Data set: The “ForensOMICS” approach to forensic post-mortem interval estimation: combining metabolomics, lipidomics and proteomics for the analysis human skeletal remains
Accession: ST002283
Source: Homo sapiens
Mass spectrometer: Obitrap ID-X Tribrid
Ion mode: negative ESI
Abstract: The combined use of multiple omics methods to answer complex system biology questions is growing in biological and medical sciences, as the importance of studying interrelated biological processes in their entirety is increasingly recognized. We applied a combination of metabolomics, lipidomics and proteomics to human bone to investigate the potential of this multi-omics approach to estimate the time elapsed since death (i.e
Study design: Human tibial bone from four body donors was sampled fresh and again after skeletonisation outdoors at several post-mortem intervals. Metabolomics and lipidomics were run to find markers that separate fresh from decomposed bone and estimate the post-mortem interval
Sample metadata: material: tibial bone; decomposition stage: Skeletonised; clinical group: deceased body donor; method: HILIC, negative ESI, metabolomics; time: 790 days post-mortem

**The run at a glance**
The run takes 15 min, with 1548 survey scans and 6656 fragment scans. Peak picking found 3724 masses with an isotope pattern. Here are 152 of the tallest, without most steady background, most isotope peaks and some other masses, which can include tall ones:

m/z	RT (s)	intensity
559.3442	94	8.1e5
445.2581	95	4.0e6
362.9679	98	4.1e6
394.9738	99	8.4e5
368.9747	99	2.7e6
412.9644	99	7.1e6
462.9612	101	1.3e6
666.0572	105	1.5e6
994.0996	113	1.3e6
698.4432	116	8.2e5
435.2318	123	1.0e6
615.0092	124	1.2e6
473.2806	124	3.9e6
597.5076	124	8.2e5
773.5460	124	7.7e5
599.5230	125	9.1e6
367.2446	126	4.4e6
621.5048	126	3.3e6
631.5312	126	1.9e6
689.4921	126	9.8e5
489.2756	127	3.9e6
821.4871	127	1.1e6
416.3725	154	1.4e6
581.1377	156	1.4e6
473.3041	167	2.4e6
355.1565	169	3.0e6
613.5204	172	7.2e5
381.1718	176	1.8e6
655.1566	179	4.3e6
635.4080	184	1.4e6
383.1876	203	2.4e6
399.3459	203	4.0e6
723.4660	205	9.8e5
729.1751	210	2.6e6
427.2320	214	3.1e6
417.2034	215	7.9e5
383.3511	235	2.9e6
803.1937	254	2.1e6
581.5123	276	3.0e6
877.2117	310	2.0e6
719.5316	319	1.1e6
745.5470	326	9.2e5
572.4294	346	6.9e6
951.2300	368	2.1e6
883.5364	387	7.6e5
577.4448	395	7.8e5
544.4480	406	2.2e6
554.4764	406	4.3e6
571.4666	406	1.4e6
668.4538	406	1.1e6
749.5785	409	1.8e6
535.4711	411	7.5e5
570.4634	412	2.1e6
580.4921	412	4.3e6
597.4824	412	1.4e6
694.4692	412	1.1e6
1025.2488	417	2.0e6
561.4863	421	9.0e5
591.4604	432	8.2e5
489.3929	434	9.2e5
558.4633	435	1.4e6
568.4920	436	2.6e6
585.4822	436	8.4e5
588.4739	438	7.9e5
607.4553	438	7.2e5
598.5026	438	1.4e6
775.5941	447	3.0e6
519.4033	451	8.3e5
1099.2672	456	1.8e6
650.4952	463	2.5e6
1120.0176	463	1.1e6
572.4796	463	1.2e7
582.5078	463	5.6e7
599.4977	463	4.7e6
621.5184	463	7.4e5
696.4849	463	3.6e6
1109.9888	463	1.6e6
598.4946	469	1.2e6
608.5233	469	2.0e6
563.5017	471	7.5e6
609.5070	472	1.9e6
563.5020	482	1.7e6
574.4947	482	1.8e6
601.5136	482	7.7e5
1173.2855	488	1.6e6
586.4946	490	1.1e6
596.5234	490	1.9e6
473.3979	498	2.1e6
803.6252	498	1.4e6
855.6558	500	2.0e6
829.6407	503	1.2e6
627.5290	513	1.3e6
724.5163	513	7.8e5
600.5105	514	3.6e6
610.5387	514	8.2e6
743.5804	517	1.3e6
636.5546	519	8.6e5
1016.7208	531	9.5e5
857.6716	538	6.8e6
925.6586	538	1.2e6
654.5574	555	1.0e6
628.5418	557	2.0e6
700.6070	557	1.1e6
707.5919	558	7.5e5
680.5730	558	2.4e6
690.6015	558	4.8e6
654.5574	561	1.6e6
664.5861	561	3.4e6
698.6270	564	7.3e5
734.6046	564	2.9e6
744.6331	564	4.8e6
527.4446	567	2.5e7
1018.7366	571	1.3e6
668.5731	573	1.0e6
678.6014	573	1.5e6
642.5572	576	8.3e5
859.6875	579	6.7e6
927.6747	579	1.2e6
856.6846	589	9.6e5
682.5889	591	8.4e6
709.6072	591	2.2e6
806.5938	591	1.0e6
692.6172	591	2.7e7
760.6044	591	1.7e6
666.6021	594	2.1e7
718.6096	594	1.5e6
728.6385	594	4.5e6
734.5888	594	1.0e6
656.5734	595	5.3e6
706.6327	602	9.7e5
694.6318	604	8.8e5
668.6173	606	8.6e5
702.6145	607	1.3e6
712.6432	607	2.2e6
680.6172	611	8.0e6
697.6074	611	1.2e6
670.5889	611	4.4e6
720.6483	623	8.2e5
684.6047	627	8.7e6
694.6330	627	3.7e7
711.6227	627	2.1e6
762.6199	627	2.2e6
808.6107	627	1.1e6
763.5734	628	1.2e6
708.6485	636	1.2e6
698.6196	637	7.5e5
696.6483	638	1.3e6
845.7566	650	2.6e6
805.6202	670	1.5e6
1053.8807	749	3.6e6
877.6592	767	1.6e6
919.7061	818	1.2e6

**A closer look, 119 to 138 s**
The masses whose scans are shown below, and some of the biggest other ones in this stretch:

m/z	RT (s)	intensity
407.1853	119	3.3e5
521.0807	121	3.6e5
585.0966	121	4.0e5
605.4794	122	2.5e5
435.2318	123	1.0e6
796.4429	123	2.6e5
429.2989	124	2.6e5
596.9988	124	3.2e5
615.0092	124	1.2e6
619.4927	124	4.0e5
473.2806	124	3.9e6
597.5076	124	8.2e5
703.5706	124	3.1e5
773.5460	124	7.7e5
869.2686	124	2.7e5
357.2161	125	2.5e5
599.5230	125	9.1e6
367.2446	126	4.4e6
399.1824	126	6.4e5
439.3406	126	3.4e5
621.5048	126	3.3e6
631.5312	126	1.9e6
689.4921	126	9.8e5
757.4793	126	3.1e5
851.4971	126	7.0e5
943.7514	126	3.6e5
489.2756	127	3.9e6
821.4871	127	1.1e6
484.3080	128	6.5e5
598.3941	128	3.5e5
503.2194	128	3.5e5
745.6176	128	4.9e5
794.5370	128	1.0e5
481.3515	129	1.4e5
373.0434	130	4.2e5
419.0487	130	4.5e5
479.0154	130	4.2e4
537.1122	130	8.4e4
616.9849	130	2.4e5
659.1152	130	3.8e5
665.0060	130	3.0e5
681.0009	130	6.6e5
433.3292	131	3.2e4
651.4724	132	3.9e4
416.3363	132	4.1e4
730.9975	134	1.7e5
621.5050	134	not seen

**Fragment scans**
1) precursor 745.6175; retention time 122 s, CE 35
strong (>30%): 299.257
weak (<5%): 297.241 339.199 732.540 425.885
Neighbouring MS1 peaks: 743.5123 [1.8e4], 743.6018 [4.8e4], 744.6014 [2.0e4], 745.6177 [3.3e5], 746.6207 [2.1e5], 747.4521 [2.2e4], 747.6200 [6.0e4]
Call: Candidate ion formulas, none certain: C43H85O9-, score 0.72; C42H86N2O6P-, score 0.10. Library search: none.

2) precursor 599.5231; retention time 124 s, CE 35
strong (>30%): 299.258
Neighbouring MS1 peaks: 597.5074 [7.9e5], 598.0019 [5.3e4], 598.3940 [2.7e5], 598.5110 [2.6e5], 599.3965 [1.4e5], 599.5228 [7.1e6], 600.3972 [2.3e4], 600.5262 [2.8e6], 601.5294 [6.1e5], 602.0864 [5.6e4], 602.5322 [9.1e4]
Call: Composition C36H71O6-; not identified further. A better scan would help confirm this. (p = 0.97).
Annotated peaks: 299.258 C18H35O3-

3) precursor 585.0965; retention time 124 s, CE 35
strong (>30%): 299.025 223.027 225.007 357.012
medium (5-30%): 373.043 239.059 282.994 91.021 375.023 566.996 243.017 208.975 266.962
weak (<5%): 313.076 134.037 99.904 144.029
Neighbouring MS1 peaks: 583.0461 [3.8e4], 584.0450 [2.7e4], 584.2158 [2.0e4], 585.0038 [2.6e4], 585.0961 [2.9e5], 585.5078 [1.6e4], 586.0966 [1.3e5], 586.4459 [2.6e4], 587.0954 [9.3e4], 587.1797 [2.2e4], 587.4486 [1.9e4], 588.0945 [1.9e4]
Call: Candidate ion formulas, none certain: C24H25O15S-, score 0.22; C22H25N4O11S2-, score 0.16. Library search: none.

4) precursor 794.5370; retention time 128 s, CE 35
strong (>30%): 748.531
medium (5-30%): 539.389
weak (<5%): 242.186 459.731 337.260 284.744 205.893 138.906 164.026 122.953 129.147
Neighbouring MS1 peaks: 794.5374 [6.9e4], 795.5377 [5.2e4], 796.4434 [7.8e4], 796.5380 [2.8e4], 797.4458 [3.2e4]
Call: Composition C40H72N7O9-; not identified further. (p = 0.98). Class: Carboxylic acids and derivatives.
Annotated peaks: 242.186 C12H24N3O2-; 748.531 C39H70N7O7- (CH2O2 lost)

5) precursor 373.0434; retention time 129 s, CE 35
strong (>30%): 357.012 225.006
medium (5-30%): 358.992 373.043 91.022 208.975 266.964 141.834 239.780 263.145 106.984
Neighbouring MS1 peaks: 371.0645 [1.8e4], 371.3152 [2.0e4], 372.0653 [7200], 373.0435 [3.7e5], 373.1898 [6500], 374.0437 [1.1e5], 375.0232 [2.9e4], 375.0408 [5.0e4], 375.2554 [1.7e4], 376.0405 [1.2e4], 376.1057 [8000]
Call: Candidate ion formulas, none certain: C16H13N4O3S2-, score 0.31. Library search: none.

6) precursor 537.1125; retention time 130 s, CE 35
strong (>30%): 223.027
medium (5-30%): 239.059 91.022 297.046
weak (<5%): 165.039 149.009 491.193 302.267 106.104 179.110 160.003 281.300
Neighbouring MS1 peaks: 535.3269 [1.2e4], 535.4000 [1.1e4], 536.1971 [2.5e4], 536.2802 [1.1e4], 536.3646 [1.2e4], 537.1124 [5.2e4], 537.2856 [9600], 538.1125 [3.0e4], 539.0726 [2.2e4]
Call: Candidate ion formulas, none certain: C30H21N2O6S-, score 0.54. The first would be C30H22N2O6S as [M-H]-. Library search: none.

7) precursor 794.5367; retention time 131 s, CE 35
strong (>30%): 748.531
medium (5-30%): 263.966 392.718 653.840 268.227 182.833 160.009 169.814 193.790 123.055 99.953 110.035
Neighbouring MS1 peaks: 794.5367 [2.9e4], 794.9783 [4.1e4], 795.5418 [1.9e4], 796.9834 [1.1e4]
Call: Composition C40H72N7O9-; not identified further. (p = 0.97) Class: Carboxylic acids and derivatives. A better scan would help confirm this. The spectrum may be mixed.
Annotated peaks: 110.035 C4H4N3O-; 268.227 C16H30NO2-; 748.531 C39H70N7O7- (CH2O2 lost)

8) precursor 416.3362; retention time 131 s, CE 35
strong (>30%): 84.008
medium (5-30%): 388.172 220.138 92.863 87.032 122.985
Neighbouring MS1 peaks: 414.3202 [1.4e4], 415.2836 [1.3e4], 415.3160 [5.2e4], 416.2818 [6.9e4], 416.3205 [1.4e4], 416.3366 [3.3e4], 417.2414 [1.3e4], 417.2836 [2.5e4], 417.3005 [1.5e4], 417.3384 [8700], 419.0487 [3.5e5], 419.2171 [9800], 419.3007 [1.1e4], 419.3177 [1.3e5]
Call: Candidate ion formulas, none certain: C23H46NO5-, score 0.45. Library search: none. The spectrum may be mixed.

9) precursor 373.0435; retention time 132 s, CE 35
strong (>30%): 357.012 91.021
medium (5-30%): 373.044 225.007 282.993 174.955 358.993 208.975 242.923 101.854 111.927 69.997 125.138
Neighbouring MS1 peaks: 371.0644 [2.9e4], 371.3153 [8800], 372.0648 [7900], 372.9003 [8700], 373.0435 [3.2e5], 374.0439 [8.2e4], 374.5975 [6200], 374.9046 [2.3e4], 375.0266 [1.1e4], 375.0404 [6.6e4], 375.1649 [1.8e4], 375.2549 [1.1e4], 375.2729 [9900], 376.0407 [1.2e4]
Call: Candidate ion formulas, none certain: C12H13N4O8S-, score 0.12. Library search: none.

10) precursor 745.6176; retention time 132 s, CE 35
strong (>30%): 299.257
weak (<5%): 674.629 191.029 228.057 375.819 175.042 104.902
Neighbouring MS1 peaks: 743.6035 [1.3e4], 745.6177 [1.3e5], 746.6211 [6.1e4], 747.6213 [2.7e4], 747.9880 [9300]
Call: Candidate ion formulas, none certain: C42H86N2O6P-, score 0.26. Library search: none.

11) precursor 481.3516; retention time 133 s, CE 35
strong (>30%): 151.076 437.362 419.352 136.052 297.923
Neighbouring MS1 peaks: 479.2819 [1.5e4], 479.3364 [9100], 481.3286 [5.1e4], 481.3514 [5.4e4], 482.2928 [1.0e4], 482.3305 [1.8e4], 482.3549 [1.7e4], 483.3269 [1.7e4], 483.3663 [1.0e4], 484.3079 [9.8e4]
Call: Composition C28H49O6-; not identified further. A better scan would help confirm this. (p = 0.93).
Annotated peaks: 151.076 C9H11O2-; 419.352 C27H47O3- (CH2O3 lost); 437.362 C27H49O4- (CO2 lost)

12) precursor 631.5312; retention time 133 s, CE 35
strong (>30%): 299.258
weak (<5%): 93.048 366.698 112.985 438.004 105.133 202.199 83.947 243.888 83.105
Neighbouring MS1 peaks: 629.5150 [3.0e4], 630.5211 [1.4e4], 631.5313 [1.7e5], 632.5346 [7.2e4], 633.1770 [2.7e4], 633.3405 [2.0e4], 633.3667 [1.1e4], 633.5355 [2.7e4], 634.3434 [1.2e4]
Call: Candidate ion formulas, none certain: C40H71O5-, score 0.40. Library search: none.

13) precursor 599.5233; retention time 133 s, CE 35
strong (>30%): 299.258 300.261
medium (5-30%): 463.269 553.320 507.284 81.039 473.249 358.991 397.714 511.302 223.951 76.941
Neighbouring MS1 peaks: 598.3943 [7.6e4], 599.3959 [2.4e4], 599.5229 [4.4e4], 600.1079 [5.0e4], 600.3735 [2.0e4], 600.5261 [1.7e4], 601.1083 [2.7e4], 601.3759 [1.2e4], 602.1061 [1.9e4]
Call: Composition C36H71O6-; not identified further. A better scan would help confirm this. Some main peaks are unassigned, so the spectrum may be mixed. The spectrum may be mixed.

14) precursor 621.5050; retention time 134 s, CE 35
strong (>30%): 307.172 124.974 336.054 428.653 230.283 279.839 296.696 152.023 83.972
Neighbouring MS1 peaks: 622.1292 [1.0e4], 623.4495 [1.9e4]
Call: Composition C36H70NaO6-; not identified further. Another ion of the same compound would help confirm this. Some main peaks are unassigned, so the spectrum may be mixed.

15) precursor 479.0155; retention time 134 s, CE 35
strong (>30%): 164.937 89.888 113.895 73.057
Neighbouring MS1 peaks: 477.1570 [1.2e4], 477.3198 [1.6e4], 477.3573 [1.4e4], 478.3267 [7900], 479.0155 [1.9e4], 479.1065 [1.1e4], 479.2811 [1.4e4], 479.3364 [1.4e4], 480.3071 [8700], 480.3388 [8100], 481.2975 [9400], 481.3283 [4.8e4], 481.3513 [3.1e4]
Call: Likely inorganic or metal-containing ion. (p = 0.65) The spectrum may be mixed.

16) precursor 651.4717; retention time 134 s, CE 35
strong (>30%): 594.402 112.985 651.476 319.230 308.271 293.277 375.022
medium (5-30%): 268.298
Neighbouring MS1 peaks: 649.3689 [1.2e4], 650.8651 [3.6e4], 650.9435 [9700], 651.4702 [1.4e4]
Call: Tentatively the lipid SM 27:0;O2 (C32H67N2O6P, [M+HCOO]-). A better scan would help confirm this. (p = 0.69) The spectrum may be mixed.
Annotated peaks: 268.298 C18H38N-; 651.476 precursor

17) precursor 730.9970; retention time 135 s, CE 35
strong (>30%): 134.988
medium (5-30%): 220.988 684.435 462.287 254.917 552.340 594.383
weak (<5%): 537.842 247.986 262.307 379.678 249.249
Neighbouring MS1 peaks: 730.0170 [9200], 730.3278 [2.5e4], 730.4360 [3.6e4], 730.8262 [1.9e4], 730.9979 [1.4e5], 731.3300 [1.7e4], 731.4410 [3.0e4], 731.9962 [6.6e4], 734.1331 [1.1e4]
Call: Formula: undetermined. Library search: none.

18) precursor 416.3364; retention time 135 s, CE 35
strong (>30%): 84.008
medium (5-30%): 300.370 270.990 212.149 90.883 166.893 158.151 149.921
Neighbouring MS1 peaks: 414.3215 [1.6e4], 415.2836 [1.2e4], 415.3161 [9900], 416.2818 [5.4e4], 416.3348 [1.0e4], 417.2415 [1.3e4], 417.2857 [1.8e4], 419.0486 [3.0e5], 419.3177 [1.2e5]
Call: Candidate ion formulas, none certain: C23H46NO5-, score 0.09. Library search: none. The spectrum may be mixed.

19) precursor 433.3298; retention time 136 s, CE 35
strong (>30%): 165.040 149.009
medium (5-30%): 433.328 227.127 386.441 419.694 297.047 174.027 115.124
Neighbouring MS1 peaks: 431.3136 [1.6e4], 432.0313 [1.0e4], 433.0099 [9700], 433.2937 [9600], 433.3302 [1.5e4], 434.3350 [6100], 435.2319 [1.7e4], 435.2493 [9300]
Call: Best ion formula, uncertain: C27H45O4-. A better scan would help confirm this. Some main peaks are unassigned, so the spectrum may be mixed. The spectrum may be mixed.

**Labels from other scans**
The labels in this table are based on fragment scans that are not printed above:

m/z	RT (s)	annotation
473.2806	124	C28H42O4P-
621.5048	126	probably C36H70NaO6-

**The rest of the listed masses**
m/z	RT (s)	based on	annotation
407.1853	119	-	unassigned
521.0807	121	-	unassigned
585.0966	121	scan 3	unassigned
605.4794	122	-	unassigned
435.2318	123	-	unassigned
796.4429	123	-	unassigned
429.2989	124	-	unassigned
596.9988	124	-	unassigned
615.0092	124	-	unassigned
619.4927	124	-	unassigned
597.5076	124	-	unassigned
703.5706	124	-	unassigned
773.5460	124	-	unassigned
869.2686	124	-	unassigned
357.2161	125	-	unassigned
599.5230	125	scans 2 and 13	probably C36H71O6-
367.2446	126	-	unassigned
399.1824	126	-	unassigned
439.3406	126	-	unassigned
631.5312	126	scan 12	unassigned
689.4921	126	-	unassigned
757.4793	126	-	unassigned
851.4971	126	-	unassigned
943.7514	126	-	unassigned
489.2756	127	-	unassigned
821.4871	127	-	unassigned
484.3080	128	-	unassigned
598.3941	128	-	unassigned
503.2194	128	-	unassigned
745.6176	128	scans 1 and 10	unassigned
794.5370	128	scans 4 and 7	C40H72N7O9-
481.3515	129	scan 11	probably C28H49O6-
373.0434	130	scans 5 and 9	unassigned
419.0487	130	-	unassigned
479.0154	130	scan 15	probably an inorganic or metal-containing ion
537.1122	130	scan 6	unassigned
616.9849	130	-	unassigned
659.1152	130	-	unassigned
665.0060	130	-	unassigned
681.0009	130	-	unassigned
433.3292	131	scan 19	tentatively C27H45O4- (the spectrum may be mixed)
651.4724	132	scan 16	tentatively SM 27:0;O2, C32H67N2O6P [M+HCOO]- (the spectrum may be mixed)
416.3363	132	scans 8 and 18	unassigned
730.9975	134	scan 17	unassigned
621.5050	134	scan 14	probably C36H70NaO6- (the spectrum may be mixed) (not in the survey scan, so doubtful)